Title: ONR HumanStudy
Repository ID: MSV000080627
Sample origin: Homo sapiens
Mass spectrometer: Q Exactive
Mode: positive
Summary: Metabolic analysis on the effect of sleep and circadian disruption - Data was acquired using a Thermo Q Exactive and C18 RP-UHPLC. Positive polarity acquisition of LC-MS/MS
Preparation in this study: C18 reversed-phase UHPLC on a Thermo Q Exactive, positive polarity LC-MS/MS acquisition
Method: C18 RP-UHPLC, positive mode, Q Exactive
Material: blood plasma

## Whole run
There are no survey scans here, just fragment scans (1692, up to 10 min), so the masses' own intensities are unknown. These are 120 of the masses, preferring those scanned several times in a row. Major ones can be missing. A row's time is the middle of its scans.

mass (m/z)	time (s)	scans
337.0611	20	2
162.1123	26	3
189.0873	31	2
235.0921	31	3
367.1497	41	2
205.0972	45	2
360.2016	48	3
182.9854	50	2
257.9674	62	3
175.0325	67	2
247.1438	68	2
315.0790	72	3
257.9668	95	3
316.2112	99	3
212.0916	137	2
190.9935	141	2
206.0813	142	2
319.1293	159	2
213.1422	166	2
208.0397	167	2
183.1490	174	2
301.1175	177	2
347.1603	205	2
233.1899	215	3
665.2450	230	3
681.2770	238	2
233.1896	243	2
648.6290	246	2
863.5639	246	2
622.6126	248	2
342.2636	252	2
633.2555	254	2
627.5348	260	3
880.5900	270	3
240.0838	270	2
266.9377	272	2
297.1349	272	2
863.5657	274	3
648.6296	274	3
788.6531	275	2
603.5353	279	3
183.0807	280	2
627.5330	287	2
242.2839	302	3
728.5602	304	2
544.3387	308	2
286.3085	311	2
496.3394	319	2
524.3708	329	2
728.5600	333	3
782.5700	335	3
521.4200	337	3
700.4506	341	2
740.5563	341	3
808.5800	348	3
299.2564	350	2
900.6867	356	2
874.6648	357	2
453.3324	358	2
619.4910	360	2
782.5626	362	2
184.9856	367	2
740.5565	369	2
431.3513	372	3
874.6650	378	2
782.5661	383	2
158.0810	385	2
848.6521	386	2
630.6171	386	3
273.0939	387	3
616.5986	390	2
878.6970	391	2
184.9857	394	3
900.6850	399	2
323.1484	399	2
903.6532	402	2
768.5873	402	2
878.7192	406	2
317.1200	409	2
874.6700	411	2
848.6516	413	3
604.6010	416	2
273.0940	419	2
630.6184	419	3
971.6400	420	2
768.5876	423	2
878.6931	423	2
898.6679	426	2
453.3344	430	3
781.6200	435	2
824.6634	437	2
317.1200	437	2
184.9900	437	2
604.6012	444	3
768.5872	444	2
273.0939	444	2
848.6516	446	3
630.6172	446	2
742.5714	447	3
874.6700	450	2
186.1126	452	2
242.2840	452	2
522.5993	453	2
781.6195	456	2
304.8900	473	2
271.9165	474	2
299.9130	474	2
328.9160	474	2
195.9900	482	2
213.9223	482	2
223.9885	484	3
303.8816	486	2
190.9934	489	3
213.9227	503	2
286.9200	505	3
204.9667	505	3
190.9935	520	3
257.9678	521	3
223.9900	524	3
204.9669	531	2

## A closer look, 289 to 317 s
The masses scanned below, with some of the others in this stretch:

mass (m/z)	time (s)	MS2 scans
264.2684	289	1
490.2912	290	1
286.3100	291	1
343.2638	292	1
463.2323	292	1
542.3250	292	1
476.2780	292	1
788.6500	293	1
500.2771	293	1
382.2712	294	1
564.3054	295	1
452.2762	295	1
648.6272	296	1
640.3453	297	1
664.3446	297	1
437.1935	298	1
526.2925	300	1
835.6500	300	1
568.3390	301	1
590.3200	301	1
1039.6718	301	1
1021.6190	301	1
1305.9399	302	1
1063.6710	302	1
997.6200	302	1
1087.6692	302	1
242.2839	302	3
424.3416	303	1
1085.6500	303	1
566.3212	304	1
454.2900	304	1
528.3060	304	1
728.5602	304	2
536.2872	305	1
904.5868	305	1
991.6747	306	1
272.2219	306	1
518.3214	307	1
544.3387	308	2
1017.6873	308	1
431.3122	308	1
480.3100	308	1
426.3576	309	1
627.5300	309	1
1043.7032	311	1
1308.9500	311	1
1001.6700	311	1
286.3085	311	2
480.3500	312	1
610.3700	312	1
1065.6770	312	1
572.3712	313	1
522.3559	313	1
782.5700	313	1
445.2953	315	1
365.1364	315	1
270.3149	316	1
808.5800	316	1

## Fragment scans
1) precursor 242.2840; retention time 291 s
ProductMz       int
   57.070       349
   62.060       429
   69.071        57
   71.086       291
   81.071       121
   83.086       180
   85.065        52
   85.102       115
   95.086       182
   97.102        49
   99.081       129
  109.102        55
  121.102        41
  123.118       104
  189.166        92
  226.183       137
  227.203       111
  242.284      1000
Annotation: The ion is C16H36N+.

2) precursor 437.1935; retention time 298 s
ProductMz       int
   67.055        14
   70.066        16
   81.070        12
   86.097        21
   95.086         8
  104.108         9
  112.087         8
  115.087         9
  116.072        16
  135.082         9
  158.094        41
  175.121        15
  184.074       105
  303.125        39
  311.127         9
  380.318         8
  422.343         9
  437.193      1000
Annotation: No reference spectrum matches. No formula scored well. Small ions: 115.087 C5H11N2O+, 95.086 C7H11+, 86.097 C5H12N+, 81.070 C6H9+, 70.066 C4H8N+, 67.055 C5H7+. Commonly read as 70.066 (proline immonium), though other structures fit.

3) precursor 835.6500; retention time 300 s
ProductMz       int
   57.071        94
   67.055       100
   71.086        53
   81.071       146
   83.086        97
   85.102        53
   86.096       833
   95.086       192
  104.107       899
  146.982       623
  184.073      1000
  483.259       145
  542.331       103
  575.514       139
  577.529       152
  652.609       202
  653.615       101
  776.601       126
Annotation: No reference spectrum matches. No formula scored well. Small ions: 104.107 C5H14NO+, 95.086 C7H11+, 86.096 C5H12N+, 85.102 C6H13+, 83.086 C6H11+, 81.071 C6H9+, 71.086 C5H11+, 67.055 C5H7+, 57.071 C4H9+. Commonly read as 104.107 (choline), though other structures fit.

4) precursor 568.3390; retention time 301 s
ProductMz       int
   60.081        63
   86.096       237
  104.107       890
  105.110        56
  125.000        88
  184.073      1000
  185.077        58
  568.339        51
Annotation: Fragments are those of a lysophosphatidylcholine. Mass fits LPC 22:6, C30H50NO7P, as [M+H]+.
Assigned peaks:
  568.339 = C30H51NO7P+ (precursor)
  184.073 = C5H15NO4P+
  125.000 = C2H6O4P+
  104.107 = C5H14NO+
  86.096 = C5H12N+
  60.081 = C3H10N+

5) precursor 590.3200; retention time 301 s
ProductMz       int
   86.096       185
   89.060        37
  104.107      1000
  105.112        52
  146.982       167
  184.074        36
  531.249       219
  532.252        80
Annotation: Appears at about the same time as scan 4, and the two masses fit one molecule, C30H50NO7P, as [M+H]+ there and [M+Na]+ here. A weak lead: LPC 22:6, C30H50NO7P, [M+Na]+. Confidence 0.69.
Assigned peaks:
  531.249 = C27H41NaO7P+ (loss of C3H9N)
  146.982 = C2H5NaO4P+
  104.107 = C5H14NO+
  86.096 = C5H12N+

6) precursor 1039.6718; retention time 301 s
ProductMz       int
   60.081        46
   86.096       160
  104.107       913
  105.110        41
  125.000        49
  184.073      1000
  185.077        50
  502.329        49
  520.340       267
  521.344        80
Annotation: Ion formula probably C52H101N2O14P2+. Confidence 0.84.
Assigned peaks:
  184.073 = C5H15NO4P+
  125.000 = C2H6O4P+
  104.107 = C5H14NO+
  86.096 = C5H12N+
  60.081 = C3H10N+

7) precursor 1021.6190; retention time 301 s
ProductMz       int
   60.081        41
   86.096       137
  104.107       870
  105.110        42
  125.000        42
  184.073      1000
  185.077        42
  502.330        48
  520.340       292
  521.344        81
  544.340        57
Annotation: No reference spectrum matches. No formula scored well. Small ions: 104.107 C5H14NO+, 86.096 C5H12N+. Commonly read as 104.107 (choline), though other structures fit.

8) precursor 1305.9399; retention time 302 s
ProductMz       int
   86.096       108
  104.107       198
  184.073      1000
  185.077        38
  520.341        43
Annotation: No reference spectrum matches. No formula scored well. Small ions: 104.107 C5H14NO+, 86.096 C5H12N+. Commonly read as 104.107 (choline), though other structures fit.

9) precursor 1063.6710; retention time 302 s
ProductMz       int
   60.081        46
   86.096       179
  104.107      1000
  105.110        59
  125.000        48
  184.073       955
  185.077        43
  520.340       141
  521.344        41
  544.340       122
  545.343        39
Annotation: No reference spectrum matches. No formula scored well. Small ions: 104.107 C5H14NO+, 86.096 C5H12N+. Commonly read as 104.107 (choline), though other structures fit.

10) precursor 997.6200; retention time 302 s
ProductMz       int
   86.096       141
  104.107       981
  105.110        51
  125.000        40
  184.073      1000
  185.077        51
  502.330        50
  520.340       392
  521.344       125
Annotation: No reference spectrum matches. No formula scored well. Small ions: 104.107 C5H14NO+, 86.096 C5H12N+. Commonly read as 104.107 (choline), though other structures fit.

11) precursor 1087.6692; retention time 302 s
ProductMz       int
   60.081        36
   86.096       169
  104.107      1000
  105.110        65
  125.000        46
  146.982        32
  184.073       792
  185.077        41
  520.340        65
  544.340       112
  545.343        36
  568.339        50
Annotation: Ion formula probably C56H101N2O14P2+. Confidence 0.59.
Assigned peaks:
  184.073 = C5H15NO4P+
  125.000 = C2H6O4P+
  104.107 = C5H14NO+
  86.096 = C5H12N+

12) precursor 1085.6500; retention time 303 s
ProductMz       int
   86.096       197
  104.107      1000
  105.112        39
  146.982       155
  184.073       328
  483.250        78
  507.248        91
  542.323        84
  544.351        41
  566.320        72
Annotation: Ion formula probably C54H100N2NaO14P2+. Confidence 0.64.
Assigned peaks:
  146.982 = C2H5NaO4P+
  104.107 = C5H14NO+
  86.096 = C5H12N+

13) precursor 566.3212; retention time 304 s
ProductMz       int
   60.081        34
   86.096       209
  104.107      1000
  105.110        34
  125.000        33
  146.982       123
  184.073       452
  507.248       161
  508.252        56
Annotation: Likely formula C28H50NO7P ([M+Na]+, ion C28H50NNaO7P+). Confidence 0.97.
Assigned peaks:
  507.248 = C25H41NaO7P+ (loss of C3H9N)
  146.982 = C2H5NaO4P+
  104.107 = C5H14NO+
  86.096 = C5H12N+

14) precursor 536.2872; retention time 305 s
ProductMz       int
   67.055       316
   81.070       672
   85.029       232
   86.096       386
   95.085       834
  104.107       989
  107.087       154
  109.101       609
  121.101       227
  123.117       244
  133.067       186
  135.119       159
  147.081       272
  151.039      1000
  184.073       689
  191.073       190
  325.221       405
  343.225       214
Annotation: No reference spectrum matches. Ranked ion formulas (unconfirmed): C28H42NO9+ 0.19. Small ions: 123.117 C9H15+, 121.101 C9H13+, 109.101 C8H13+, 107.087 C8H11+, 104.107 C5H14NO+, 95.085 C7H11+, 86.096 C5H12N+, 85.029 C4H5O2+, 81.070 C6H9+, 67.055 C5H7+. Commonly read as 104.107 (choline), though other structures fit.

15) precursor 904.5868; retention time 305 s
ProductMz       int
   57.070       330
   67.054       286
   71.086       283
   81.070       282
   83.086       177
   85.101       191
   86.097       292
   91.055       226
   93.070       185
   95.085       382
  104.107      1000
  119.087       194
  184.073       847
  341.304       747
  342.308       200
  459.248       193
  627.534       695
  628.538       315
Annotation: Ion formula probably C47H87NO13P+. This ion alone may not settle the call. Confidence 0.81.
Assigned peaks:
  627.534 = C41H71O4+
  341.304 = C21H41O3+
  184.073 = C5H15NO4P+
  95.085 = C7H11+
  93.070 = C7H9+
  91.055 = C7H7+
  85.101 = C6H13+
  83.086 = C6H11+
  81.070 = C6H9+
  71.086 = C5H11+
  67.054 = C5H7+
  57.070 = C4H9+

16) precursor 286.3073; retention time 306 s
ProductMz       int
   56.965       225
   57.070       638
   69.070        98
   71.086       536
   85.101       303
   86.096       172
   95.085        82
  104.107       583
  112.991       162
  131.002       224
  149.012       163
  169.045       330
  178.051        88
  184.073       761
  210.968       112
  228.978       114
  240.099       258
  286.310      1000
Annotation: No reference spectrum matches. No formula scored well. Small ions: 86.096 C5H12N+, 85.101 C6H13+, 71.086 C5H11+, 69.070 C5H9+, 57.070 C4H9+.

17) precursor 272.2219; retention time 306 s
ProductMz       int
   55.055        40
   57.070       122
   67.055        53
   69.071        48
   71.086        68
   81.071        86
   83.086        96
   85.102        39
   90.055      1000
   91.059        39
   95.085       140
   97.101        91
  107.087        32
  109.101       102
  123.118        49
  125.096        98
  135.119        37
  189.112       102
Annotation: Likely formula C15H29NO3 ([M+H]+, ion C15H30NO3+). Confidence 0.93. Likely class: Carboxylic acids and derivatives.
Assigned peaks:
  125.096 = C8H13O+ (loss of C7H17NO2)
  109.101 = C8H13+ (loss of C7H17NO3)
  97.101 = C7H13+ (loss of C8H17NO3)
  95.085 = C7H11+ (loss of C8H19NO3)
  90.055 = C3H8NO2+ (loss of C12H22O)
  83.086 = C6H11+ (loss of C9H19NO3)
  81.071 = C6H9+ (loss of C9H21NO3)
  71.086 = C5H11+
  69.071 = C5H9+
  67.055 = C5H7+
  57.070 = C4H9+
  55.055 = C4H7+

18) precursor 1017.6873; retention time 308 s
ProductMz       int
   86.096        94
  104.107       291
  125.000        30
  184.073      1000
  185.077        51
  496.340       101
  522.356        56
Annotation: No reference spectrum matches. No formula scored well. Small ions: 104.107 C5H14NO+, 86.096 C5H12N+. Commonly read as 104.107 (choline), though other structures fit.

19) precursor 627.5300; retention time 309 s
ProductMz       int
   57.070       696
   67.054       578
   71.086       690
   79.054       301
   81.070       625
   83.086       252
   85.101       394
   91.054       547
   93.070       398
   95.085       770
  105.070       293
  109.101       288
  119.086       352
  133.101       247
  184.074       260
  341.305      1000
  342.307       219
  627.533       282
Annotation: Ion formula probably C41H71O4+. Confidence 0.51.
Assigned peaks:
  627.533 = C41H71O4+ (precursor)
  341.305 = C21H41O3+
  133.101 = C10H13+
  119.086 = C9H11+
  109.101 = C8H13+
  105.070 = C8H9+
  95.085 = C7H11+
  93.070 = C7H9+
  91.054 = C7H7+
  85.101 = C6H13+
  83.086 = C6H11+
  81.070 = C6H9+
  79.054 = C6H7+
  71.086 = C5H11+
  67.054 = C5H7+
  57.070 = C4H9+

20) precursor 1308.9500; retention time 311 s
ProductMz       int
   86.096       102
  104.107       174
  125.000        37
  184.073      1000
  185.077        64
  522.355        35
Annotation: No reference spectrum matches. No formula scored well. Small ions: 104.107 C5H14NO+, 86.096 C5H12N+. Commonly read as 104.107 (choline), though other structures fit.

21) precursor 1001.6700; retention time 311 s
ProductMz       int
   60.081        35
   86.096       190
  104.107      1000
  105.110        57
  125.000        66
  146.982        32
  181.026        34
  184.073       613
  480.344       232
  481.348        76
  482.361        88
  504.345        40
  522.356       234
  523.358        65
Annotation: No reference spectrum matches. No formula scored well. Small ions: 104.107 C5H14NO+, 86.096 C5H12N+. Commonly read as 104.107 (choline), though other structures fit.

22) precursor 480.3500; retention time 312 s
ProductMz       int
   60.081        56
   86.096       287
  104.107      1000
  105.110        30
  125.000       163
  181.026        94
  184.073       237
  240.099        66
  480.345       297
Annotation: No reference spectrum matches. No formula scored well. Small ions: 104.107 C5H14NO+, 86.096 C5H12N+, 60.081 C3H10N+. Commonly read as 104.107 (choline), though other structures fit.

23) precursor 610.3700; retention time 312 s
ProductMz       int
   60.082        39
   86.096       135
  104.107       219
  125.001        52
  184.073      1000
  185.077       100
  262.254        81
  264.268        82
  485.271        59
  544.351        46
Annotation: A weak lead: PC 21:1;O2, C29H56NO10P, [M+H]+. Confidence 0.93.
Assigned peaks:
  264.268 = C18H34N+
  262.254 = C18H32N+
  184.073 = C5H15NO4P+
  104.107 = C5H14NO+
  86.096 = C5H12N+

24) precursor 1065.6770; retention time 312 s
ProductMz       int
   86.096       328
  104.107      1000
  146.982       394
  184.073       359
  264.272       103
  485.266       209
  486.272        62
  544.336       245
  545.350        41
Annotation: Probably LPC 18:1, C26H52NO7P, as [2M+Na]+. This ion alone may not settle the call. Confidence 0.80.
Assigned peaks:
  146.982 = C2H5NaO4P+
  104.107 = C5H14NO+
  86.096 = C5H12N+

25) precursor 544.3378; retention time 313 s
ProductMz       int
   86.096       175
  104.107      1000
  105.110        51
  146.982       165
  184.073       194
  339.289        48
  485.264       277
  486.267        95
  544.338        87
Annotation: Comes out with scan 13, and the two masses fit one molecule, C28H50NO7P, as [M+Na]+ there and [M+H]+ here. Going by this scan only: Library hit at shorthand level: LPC 18:1 | C26H52NO7P | [M+Na]+.
Assigned peaks:
  544.338 = C26H52NNaO7P+ (precursor)
  485.264 = C23H43NaO7P+ (loss of C3H9N)
  146.982 = C2H5NaO4P+
  104.107 = C5H14NO+
  86.096 = C5H12N+

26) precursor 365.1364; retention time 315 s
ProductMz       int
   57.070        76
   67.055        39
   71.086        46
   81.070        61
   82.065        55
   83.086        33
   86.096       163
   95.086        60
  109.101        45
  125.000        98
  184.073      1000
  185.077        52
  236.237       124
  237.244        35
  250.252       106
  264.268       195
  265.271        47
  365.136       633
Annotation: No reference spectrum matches. No formula scored well. Small ions: 95.086 C7H11+, 86.096 C5H12N+, 82.065 C5H8N+, 81.070 C6H9+, 57.070 C4H9+.

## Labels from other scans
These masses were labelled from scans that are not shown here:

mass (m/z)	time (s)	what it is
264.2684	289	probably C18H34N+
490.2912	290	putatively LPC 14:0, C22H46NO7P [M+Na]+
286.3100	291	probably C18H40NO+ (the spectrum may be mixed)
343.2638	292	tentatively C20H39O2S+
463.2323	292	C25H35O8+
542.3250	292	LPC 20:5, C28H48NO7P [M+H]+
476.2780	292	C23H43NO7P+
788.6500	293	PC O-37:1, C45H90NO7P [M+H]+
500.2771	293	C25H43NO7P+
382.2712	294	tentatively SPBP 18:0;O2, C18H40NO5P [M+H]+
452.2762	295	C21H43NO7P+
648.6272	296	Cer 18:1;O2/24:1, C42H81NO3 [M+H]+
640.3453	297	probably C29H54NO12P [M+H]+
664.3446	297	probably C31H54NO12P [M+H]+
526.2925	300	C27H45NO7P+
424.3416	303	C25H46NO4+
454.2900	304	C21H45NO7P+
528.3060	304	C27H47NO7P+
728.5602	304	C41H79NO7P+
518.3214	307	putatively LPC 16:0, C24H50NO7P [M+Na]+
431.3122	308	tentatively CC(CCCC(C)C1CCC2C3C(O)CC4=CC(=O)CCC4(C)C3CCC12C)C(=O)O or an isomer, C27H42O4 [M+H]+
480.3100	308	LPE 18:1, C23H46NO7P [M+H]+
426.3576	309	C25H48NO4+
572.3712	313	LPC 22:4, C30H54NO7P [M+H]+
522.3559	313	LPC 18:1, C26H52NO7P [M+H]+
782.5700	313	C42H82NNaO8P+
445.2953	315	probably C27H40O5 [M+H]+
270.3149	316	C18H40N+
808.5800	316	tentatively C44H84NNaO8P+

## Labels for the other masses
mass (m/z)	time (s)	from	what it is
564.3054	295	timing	probably [M+Na]+ of the molecule that gives 542.3250 (LPC 20:5)
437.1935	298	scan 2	unknown
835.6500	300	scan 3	unknown
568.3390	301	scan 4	LPC 22:6, C30H50NO7P [M+H]+
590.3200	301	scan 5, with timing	probably [M+Na]+ of the molecule that gives 568.3390 (LPC 22:6)
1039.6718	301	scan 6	tentatively C52H101N2O14P2+
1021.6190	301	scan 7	unknown
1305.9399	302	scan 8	unknown
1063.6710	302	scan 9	unknown
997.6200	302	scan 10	unknown
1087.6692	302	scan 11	tentatively C56H101N2O14P2+
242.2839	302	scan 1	probably C16H36N+
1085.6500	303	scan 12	tentatively C54H100N2NaO14P2+
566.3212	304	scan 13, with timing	probably C28H50NO7P [M+Na]+, though it may just be [M+2Na-H]+ of the molecule that gives 544.3387 (putatively LPC 18:1)
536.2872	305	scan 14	unknown
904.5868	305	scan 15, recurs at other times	tentatively C47H87NO13P+ (perhaps background, or a peak's tail)
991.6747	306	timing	probably [2M+H]+ of the molecule that gives 518.3214 (putatively LPC 16:0)
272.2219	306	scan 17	probably C15H29NO3 [M+H]+
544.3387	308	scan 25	putatively LPC 18:1, C26H52NO7P [M+Na]+
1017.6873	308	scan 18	unknown
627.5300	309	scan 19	tentatively C41H71O4+
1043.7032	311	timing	probably [2M+H]+ of the molecule that gives 544.3387 (putatively LPC 18:1)
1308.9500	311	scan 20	unknown
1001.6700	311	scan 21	unknown
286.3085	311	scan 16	unknown
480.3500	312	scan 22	unknown
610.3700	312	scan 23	tentatively PC 21:1;O2, C29H56NO10P [M+H]+
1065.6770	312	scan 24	likely LPC 18:1, C26H52NO7P [2M+Na]+
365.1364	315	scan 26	unknown

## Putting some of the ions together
- At 292 s, 2 masses probably come from one molecule, LPC 20:5 (C28H48NO7P): 542.3250 [M+H]+ and 564.3054 [M+Na]+.
- At 301 s, 2 masses probably come from one molecule, LPC 22:6 (C30H50NO7P): 568.3390 [M+H]+ and 590.3200 [M+Na]+.
- At 307 s, 2 masses probably come from one molecule, putatively LPC 16:0 (C24H50NO7P): 518.3214 [M+Na]+ and 991.6747 [2M+H]+.
- At 308 s, 2 masses probably come from one molecule, putatively LPC 18:1 (C26H52NO7P): 544.3387 [M+Na]+ and 1043.7032 [2M+H]+.